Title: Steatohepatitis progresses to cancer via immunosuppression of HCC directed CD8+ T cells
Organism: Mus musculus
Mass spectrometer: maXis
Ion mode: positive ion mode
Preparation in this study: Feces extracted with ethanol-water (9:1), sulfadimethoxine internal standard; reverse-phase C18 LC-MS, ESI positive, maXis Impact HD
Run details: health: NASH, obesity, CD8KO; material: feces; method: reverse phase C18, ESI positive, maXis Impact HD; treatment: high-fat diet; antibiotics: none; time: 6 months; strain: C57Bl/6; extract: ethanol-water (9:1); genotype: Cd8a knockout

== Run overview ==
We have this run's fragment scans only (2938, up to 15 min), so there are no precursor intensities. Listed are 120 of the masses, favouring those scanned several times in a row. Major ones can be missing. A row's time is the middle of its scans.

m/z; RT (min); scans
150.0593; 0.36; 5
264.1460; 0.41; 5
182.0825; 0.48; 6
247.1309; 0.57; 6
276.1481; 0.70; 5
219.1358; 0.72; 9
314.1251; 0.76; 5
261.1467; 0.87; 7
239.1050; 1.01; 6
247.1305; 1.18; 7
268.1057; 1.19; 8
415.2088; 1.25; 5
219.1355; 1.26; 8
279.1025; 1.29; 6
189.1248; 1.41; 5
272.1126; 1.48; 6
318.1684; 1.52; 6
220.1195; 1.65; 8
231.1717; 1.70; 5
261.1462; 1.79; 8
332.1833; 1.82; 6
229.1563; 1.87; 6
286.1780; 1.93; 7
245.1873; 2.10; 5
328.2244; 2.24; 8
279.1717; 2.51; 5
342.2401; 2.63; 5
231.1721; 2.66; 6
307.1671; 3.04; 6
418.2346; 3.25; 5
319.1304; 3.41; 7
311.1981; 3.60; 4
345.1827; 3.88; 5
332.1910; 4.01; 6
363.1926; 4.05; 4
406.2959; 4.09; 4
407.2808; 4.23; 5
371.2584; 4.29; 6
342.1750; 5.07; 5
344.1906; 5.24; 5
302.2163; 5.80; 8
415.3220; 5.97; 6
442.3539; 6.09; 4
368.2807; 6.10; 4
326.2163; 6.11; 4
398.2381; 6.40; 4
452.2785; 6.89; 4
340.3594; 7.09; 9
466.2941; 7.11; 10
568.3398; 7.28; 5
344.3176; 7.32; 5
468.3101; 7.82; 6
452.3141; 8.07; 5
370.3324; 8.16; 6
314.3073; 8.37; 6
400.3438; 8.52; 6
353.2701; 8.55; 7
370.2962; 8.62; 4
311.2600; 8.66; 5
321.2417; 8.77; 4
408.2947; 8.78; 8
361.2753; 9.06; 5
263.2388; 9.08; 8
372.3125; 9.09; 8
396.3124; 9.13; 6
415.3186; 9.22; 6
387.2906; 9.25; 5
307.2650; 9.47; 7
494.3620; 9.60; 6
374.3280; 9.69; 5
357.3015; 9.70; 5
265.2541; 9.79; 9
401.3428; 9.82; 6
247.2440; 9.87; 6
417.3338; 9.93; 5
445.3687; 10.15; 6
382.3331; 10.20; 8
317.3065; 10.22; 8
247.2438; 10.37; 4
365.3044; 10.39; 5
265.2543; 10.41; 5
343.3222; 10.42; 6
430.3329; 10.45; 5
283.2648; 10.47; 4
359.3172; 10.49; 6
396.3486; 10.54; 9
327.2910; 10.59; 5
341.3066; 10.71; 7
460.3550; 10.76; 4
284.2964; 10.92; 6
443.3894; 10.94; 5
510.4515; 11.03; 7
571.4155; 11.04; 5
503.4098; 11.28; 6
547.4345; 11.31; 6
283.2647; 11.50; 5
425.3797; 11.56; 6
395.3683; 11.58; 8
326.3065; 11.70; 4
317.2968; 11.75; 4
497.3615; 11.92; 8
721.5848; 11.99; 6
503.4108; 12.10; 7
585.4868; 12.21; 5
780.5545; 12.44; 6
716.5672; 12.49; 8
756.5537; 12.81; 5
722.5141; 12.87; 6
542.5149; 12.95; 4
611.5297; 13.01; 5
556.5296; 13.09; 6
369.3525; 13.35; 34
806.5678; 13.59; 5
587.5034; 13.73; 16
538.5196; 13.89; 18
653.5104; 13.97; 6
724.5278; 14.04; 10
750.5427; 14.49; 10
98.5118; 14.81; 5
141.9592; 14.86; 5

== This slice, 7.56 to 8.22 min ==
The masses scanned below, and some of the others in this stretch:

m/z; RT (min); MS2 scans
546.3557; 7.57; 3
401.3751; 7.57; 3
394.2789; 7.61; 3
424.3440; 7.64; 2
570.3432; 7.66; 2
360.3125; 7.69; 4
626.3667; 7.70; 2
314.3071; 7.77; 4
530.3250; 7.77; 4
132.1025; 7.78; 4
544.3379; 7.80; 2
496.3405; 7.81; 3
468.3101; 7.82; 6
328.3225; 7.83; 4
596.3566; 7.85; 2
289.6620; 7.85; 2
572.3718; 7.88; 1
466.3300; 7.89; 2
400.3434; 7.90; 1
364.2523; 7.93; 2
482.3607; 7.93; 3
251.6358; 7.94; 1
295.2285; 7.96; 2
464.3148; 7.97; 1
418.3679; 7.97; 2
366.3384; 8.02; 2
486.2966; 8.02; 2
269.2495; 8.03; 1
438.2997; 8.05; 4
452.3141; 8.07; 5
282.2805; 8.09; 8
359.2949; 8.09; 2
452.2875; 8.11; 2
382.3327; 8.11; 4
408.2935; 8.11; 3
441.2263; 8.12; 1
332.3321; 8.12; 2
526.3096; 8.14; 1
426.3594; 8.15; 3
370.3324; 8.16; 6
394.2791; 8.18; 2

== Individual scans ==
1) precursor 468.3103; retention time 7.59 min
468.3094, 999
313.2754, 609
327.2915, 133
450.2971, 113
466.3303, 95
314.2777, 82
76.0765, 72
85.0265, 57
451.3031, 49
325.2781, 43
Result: Ion formula probably C22H47NO7P+. Likely class: Glycerophospholipids.
Peak assignments:
76.0765 = C3H10NO+
313.2754 = C19H37O3+
327.2915 = C20H39O3+
450.2971 = C22H45NO6P+ (H2O lost)
468.3094 = C22H47NO7P+ precursor

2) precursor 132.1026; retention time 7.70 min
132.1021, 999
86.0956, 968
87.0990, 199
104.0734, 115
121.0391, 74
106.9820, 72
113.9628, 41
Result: [M+H]+ of C6H13NO2; a weak lead is Leucine, CC(C)CC(N)C(=O)O or something close to it. Likely class: Carboxylic acids and derivatives.
Peak assignments:
86.0956 = C5H12N+ (CH2O2 lost)
132.1021 = C6H14NO2+ precursor

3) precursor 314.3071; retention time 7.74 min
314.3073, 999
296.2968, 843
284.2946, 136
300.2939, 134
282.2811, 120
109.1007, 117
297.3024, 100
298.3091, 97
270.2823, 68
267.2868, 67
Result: Likely formula C19H39NO2 ([M+H]+, ion C19H40NO2+).
Peak assignments:
109.1007 = C8H13+
282.2811 = C18H36NO+ (CH4O lost)
284.2946 = C18H38NO+ (CH2O lost)
296.2968 = C19H38NO+ (H2O lost)
314.3073 = C19H40NO2+ precursor

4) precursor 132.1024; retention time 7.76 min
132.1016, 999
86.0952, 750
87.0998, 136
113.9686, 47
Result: Ion formula probably C6H14NO2+. This scan alone may not settle the call.

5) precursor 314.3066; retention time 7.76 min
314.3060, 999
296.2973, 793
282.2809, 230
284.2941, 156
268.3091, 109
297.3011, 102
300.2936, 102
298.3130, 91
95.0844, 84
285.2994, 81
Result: Likely formula C19H39NO2 ([M+H]+, ion C19H40NO2+).
Peak assignments:
282.2809 = C18H36NO+ (CH4O lost)
284.2941 = C18H38NO+ (CH2O lost)
296.2973 = C19H38NO+ (H2O lost)
314.3060 = C19H40NO2+ precursor

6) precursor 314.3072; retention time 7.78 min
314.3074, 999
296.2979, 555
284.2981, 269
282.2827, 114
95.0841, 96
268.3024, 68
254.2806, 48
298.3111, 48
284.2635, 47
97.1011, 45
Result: Composition C19H40NO2+; not identified further. This scan alone may not settle the call.

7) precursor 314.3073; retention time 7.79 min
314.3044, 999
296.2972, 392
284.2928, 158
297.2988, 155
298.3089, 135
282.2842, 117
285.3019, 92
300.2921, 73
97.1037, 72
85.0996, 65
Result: Likely formula C19H39NO2 ([M+H]+, ion C19H40NO2+).

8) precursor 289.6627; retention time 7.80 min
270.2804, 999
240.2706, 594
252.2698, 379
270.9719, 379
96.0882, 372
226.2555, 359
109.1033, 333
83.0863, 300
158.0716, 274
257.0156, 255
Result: Small ions: 83.0863 C6H11+. No formula scored well. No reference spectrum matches.

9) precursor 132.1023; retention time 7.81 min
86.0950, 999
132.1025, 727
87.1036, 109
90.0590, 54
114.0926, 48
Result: Composition C6H14NO2+; not identified further. This scan alone may not settle the call.

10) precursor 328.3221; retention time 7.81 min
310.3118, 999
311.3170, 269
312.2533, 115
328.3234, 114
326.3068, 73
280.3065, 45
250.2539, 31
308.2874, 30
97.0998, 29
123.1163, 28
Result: Likely formula C20H41NO2 ([M+H]+, ion C20H42NO2+).
Peak assignments:
310.3118 = C20H40NO+ (H2O lost)
328.3234 = C20H42NO2+ precursor

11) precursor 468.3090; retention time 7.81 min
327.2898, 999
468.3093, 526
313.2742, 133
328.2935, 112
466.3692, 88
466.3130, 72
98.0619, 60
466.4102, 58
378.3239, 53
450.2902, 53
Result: Composition C22H47NO7P+; not identified further. Likely class: Glycerophospholipids.
Peak assignments:
313.2742 = C19H37O3+
327.2898 = C20H39O3+
468.3093 = C22H47NO7P+ precursor

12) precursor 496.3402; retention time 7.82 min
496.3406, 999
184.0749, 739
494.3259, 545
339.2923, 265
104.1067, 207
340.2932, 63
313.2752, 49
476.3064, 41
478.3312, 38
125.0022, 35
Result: LPC 16:0, C24H50NO7P, [M+H]+; lysophosphatidylcholine by its class-specific fragments.
Peak assignments:
104.1067 = C5H14NO+
313.2752 = C19H37O3+
339.2923 = C21H39O3+
478.3312 = C24H49NO6P+ (H2O lost)
496.3406 = C24H51NO7P+ precursor

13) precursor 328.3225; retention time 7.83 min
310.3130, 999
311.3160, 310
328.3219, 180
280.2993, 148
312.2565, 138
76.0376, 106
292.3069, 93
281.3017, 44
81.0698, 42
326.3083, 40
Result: Likely formula C20H41NO2 ([M+H]+, ion C20H42NO2+).
Peak assignments:
81.0698 = C6H9+
280.2993 = C19H38N+ (CH4O2 lost)
310.3130 = C20H40NO+ (H2O lost)
328.3219 = C20H42NO2+ precursor

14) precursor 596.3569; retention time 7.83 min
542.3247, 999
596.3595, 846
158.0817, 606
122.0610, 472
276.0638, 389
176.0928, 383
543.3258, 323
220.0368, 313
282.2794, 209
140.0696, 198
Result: Losses from the precursor: 3 H2O to 542.3247. Small ions: 122.0610 C7H8NO+. Candidate ion formulas, none certain: C33H51NNaO7+ 0.10. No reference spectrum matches.

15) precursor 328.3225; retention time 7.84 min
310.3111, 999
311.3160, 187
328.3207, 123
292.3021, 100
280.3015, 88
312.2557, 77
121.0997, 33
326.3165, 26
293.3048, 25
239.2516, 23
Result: Likely formula C20H41NO2 ([M+H]+, ion C20H42NO2+).
Structure candidates for C20H41NO2 [M+H]+, most likely first:
N,N-Dimethylsphingosine, CCCCCCCCCCCCCC=CC(O)C(CO)N(C)C 0.14
2-(methylamino)nonadec-4-ene-1,3-diol, CCCCCCCCCCCCCCC=CC(O)C(CO)NC 0.04
something else 0.82
Peak assignments:
280.3015 = C19H38N+ (CH4O2 lost)
292.3021 = C20H38N+ (2 H2O lost)
310.3111 = C20H40NO+ (H2O lost)
328.3207 = C20H42NO2+ precursor

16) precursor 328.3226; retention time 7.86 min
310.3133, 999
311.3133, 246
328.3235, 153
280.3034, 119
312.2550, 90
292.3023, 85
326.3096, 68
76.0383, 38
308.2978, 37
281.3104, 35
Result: Likely formula C20H41NO2 ([M+H]+, ion C20H42NO2+).
Structure candidates for C20H41NO2 [M+H]+, most likely first:
N,N-Dimethylsphingosine, CCCCCCCCCCCCCC=CC(O)C(CO)N(C)C 0.10
something else 0.90
Peak assignments:
292.3023 = C20H38N+ (2 H2O lost)
310.3133 = C20H40NO+ (H2O lost)
328.3235 = C20H42NO2+ precursor

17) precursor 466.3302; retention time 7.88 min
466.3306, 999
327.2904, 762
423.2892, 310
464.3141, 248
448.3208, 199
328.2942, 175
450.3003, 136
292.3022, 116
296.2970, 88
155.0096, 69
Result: Likely the lipid LPE O-18:1 (C23H48NO6P, [M+H]+).
Peak assignments:
155.0096 = C3H8O5P+
292.3022 = C20H38N+
296.2970 = C19H38NO+
327.2904 = C20H39O3+
423.2892 = C21H44O6P+ (C2H5N lost)
448.3208 = C23H47NO5P+ (H2O lost)
450.3003 = C22H45NO6P+ (CH4 lost)
466.3306 = C23H49NO6P+ precursor

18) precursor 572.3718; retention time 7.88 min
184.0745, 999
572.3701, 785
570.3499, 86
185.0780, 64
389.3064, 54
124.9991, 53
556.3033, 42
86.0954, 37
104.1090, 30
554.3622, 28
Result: Likely formula C30H54NO7P ([M+H]+, ion C30H55NO7P+). Likely class: Glycerophospholipids.
Peak assignments:
124.9991 = C2H6O4P+
184.0745 = C5H15NO4P+
389.3064 = C25H41O3+
572.3701 = C30H55NO7P+ precursor

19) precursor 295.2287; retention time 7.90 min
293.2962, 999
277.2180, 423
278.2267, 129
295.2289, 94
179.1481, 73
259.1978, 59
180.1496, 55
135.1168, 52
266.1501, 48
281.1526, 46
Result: Ion formula probably C18H31O3+. Some main peaks are unassigned, so the spectrum may be mixed.

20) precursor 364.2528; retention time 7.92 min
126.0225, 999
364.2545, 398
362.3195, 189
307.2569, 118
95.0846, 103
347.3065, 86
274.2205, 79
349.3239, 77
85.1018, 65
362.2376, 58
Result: Likely Tau-C16:0, CCCCCCCCCCCCCCCC(=O)NCCS(=O)(=O)O or a close isomer (C18H37NO4S, [M+H]+). Likely class: Fatty Acyls.
Structure candidates for C18H37NO4S [M+H]+, most likely first:
Tau-C16:0, CCCCCCCCCCCCCCCC(=O)NCCS(=O)(=O)O 0.35
something else 0.65
Peak assignments:
85.1018 = C6H13+
95.0846 = C7H11+
126.0225 = C2H8NO3S+
274.2205 = C15H32NOS+ (C3H6O3 lost)
364.2545 = C18H38NO4S+ precursor

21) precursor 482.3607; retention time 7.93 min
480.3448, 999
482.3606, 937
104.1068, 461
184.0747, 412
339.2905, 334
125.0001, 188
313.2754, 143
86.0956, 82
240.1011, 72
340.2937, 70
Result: Likely the lipid LPC O-16:0 (C24H52NO6P, [M+H]+).
Peak assignments:
86.0956 = C5H12N+
104.1068 = C5H14NO+
125.0001 = C2H6O4P+
184.0747 = C5H15NO4P+
313.2754 = C19H37O3+
339.2905 = C21H39O3+
482.3606 = C24H53NO6P+ precursor

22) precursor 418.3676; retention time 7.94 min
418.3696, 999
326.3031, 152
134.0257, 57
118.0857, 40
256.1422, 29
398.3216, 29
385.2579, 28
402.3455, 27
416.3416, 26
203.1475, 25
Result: Ion formula probably C27H48NO2+. This scan alone may not settle the call.

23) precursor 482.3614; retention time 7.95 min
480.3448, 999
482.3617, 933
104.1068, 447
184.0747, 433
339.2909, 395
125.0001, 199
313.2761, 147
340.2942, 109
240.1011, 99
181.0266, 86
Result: Likely the lipid LPC O-16:0 (C24H52NO6P, [M+H]+).
Peak assignments:
104.1068 = C5H14NO+
125.0001 = C2H6O4P+
181.0266 = C5H10O5P+
184.0747 = C5H15NO4P+
313.2761 = C19H37O3+
339.2909 = C21H39O3+
482.3617 = C24H53NO6P+ precursor

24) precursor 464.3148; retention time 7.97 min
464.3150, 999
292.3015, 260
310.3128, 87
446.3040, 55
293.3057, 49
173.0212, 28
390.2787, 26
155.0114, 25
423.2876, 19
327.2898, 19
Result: Likely formula C23H46NO6P ([M+H]+, ion C23H47NO6P+). Likely class: Glycerophospholipids.
Structure candidates for C23H46NO6P [M+H]+, most likely first:
CCCCCC=CCC=CCCCCCCCCNCCOP(=O)(O)OCC(O)CO (in silico) 0.14
something else 0.86
Peak assignments:
155.0114 = C3H8O5P+
173.0212 = C3H10O6P+
292.3015 = C20H38N+
310.3128 = C20H40NO+
327.2898 = C20H39O3+
390.2787 = C20H41NO4P+ (C3H6O2 lost)
423.2876 = C21H44O6P+ (C2H3N lost)
446.3040 = C23H45NO5P+ (H2O lost)
464.3150 = C23H47NO6P+ precursor

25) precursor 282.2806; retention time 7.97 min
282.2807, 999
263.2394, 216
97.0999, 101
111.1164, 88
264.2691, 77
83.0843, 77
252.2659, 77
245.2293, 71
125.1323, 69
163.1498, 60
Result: Ion formula probably C18H36NO+. This scan alone may not settle the call.

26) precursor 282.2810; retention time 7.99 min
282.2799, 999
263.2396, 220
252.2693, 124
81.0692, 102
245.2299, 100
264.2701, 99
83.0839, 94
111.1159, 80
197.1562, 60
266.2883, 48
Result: Ion formula probably C18H36NO+.

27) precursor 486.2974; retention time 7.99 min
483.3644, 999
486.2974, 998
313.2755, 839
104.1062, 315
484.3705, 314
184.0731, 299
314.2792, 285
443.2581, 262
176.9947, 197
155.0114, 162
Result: Comes out with scan 24, and the two masses fit one molecule, C23H46NO6P, as [M+H]+ there and [M+Na]+ here. The ion is then C23H46NNaO6P+.

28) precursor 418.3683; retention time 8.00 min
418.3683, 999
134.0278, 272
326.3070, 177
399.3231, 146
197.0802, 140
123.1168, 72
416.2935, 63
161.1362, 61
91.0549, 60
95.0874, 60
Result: Ion formula probably C27H48NO2+.

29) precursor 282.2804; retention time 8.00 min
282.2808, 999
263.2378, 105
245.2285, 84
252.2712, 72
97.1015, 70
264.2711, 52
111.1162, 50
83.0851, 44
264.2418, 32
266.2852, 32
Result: Composition C18H36NO+; not identified further.

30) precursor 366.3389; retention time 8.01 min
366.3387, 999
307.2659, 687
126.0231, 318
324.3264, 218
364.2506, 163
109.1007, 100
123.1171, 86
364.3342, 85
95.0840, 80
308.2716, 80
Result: Ion formula probably C23H44NO2+.
Peak assignments:
109.1007 = C8H13+
123.1171 = C9H15+
307.2659 = C20H35O2+ (C3H9N lost)
324.3264 = C21H42NO+ (C2H2O lost)
366.3387 = C23H44NO2+ precursor

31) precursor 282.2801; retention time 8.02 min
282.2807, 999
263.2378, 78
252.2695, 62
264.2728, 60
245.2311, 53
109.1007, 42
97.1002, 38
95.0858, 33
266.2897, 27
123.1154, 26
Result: Composition C18H36NO+; not identified further.

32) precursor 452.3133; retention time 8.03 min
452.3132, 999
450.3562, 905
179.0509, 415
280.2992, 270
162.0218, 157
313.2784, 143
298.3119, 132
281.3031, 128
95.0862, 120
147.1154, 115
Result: Ion formula probably C22H47NO6P+. This scan alone may not settle the call.

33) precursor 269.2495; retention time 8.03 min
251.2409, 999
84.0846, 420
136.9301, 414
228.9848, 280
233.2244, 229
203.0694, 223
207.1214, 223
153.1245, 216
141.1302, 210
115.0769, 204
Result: Ion formula probably C17H33O2+. Some main peaks are unassigned, so the spectrum may be mixed.

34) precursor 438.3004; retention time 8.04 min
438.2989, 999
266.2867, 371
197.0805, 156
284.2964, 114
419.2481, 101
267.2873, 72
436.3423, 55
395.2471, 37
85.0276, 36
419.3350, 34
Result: A weak lead: LPE O-16:1, C21H44NO6P, [M+H]+.
Peak assignments:
85.0276 = C4H5O2+
266.2867 = C18H36N+
284.2964 = C18H38NO+
438.2989 = C21H45NO6P+ precursor

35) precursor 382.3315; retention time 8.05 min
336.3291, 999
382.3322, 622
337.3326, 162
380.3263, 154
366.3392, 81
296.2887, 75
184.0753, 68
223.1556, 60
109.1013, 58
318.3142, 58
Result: Ion formula probably C23H44NO3+.
Peak assignments:
109.1013 = C8H13+
318.3142 = C22H40N+ (CH2O2 + H2O lost)
336.3291 = C22H42NO+ (CH2O2 lost)
382.3322 = C23H44NO3+ precursor

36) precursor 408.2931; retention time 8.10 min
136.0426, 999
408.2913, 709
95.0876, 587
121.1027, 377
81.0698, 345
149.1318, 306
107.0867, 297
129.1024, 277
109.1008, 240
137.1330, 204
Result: Likely formula C24H41NO2S ([M+H]+, ion C24H42NO2S+). Likely class: Prenol lipids.
Structure candidates for C24H41NO2S [M+H]+, most likely first:
COC(=O)C(N)CSCC=C(C)CCC=C(C)CCC=C(C)CCC=C(C)C 0.33
COC(=O)C(CS)NCC=C(C)CCC=C(C)CCC=C(C)CCC=C(C)C 0.05
COC(=O)C(N)CSC(C=C(C)CCC=C(C)C)CC=C(C)CCC=C(C)C 0.03
something else 0.59
Peak assignments:
81.0698 = C6H9+
107.0867 = C8H11+
109.1008 = C8H13+
136.0426 = C4H10NO2S+
137.1330 = C10H17+
149.1318 = C11H17+
408.2913 = C24H42NO2S+ precursor

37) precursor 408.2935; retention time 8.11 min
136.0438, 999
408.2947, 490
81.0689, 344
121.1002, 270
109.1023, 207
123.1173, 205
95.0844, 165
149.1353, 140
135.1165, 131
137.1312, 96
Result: Likely formula C24H41NO2S ([M+H]+, ion C24H42NO2S+).
Structure candidates for C24H41NO2S [M+H]+, most likely first:
COC(=O)C(N)CSCC=C(C)CCC=C(C)CCC=C(C)CCC=C(C)C 0.33
COC(=O)C(CS)NCC=C(C)CCC=C(C)CCC=C(C)CCC=C(C)C 0.05
COC(=O)C(N)CSC(C=C(C)CCC=C(C)C)CC=C(C)CCC=C(C)C 0.03
something else 0.59
Peak assignments:
81.0689 = C6H9+
109.1023 = C8H13+
123.1173 = C9H15+
135.1165 = C10H15+
136.0438 = C4H10NO2S+
408.2947 = C24H42NO2S+ precursor

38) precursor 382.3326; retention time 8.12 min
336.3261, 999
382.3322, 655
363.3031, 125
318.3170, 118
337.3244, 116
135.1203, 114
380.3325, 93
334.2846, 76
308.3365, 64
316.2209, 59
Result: Composition C23H44NO3+; not identified further.
Peak assignments:
318.3170 = C22H40N+ (CH2O2 + H2O lost)
336.3261 = C22H42NO+ (CH2O2 lost)
382.3322 = C23H44NO3+ precursor

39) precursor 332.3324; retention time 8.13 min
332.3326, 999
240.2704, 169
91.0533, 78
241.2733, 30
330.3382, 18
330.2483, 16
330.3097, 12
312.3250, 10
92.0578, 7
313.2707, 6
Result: [M]+ of C23H42N; a weak lead is Benzyl-dimethyl-tetradecylammonium, CCCCCCCCCCCCCC[N+](C)(C)Cc1ccccc1 or something close to it. Likely class: Benzene and substituted derivatives. This scan alone may not settle the call.
Peak assignments:
91.0533 = C7H7+
240.2704 = C16H34N+ (C7H8 lost)
332.3326 = C23H42N+ precursor

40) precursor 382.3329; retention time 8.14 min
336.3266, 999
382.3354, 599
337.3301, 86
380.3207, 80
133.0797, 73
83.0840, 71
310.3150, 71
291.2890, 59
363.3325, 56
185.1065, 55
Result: Likely formula C23H43NO3 ([M+H]+, ion C23H44NO3+).
Peak assignments:
336.3266 = C22H42NO+ (CH2O2 lost)
382.3354 = C23H44NO3+ precursor

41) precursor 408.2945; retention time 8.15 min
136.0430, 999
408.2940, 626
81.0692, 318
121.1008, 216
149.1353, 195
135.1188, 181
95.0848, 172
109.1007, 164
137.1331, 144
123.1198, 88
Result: Likely formula C24H41NO2S ([M+H]+, ion C24H42NO2S+). Likely class: Prenol lipids.
Structure candidates for C24H41NO2S [M+H]+, most likely first:
COC(=O)C(N)CSCC=C(C)CCC=C(C)CCC=C(C)CCC=C(C)C 0.33
COC(=O)C(CS)NCC=C(C)CCC=C(C)CCC=C(C)CCC=C(C)C 0.05
COC(=O)C(N)CSC(C=C(C)CCC=C(C)C)CC=C(C)CCC=C(C)C 0.03
something else 0.59
Peak assignments:
81.0692 = C6H9+
95.0848 = C7H11+
109.1007 = C8H13+
121.1008 = C9H13+
136.0430 = C4H10NO2S+
137.1331 = C10H17+
408.2940 = C24H42NO2S+ precursor

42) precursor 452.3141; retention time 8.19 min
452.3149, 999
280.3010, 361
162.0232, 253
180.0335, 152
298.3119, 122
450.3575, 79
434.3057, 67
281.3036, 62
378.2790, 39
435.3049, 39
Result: Likely formula C22H46NO6P ([M+H]+, ion C22H47NO6P+).
Peak assignments:
280.3010 = C19H38N+
298.3119 = C19H40NO+
378.2790 = C19H41NO4P+ (C3H6O2 lost)
434.3057 = C22H45NO5P+ (H2O lost)
452.3149 = C22H47NO6P+ precursor

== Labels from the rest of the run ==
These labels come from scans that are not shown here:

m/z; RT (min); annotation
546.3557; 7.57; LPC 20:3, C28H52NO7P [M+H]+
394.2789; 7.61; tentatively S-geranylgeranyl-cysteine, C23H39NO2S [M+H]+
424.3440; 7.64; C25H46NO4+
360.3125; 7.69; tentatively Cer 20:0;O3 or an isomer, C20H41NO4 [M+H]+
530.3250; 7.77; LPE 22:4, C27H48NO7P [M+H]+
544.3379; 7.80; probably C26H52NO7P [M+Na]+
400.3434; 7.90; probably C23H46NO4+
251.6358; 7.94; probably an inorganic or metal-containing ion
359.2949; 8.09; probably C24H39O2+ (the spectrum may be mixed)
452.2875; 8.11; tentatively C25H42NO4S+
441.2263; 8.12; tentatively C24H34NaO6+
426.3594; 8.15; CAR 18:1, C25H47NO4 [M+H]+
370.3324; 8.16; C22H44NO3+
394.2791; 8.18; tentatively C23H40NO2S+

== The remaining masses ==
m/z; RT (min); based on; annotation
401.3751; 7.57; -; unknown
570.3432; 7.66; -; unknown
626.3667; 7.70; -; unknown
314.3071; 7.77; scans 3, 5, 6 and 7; probably C19H39NO2 [M+H]+
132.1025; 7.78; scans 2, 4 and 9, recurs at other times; tentatively Leucine or an isomer, C6H13NO2 [M+H]+ (perhaps background, or a peak's tail)
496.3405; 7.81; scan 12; LPC 16:0, C24H50NO7P [M+H]+
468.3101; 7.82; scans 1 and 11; tentatively C22H47NO7P+
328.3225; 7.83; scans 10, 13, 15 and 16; probably C20H41NO2 [M+H]+
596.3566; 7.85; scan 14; unknown
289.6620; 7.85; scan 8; unknown
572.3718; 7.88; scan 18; probably C30H54NO7P [M+H]+
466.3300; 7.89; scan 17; likely LPE O-18:1, C23H48NO6P [M+H]+
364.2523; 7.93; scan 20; likely Tau-C16:0 or an isomer, C18H37NO4S [M+H]+
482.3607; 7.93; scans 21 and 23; likely LPC O-16:0, C24H52NO6P [M+H]+
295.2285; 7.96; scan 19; tentatively C18H31O3+ (the spectrum may be mixed)
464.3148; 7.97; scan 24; probably C23H46NO6P [M+H]+
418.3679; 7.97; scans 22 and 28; tentatively C27H48NO2+
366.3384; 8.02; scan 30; tentatively C23H44NO2+
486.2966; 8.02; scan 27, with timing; probably [M+Na]+ of the molecule that gives 464.3148 (C23H46NO6P)
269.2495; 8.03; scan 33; tentatively C17H33O2+ (the spectrum may be mixed)
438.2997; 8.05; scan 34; tentatively LPE O-16:1, C21H44NO6P [M+H]+
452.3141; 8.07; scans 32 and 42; probably C22H46NO6P [M+H]+
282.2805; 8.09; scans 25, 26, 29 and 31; tentatively C18H36NO+
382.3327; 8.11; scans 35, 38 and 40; probably C23H43NO3 [M+H]+
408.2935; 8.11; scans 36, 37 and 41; probably C24H41NO2S [M+H]+
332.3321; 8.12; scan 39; tentatively Benzyl-dimethyl-tetradecylammonium or an isomer, C23H42N [M]+, usually a lab contaminant
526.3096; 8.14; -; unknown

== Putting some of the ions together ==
- At 7.97 min, 2 masses probably come from one molecule, C23H46NO6P: 464.3148 [M+H]+ and 486.2966 [M+Na]+.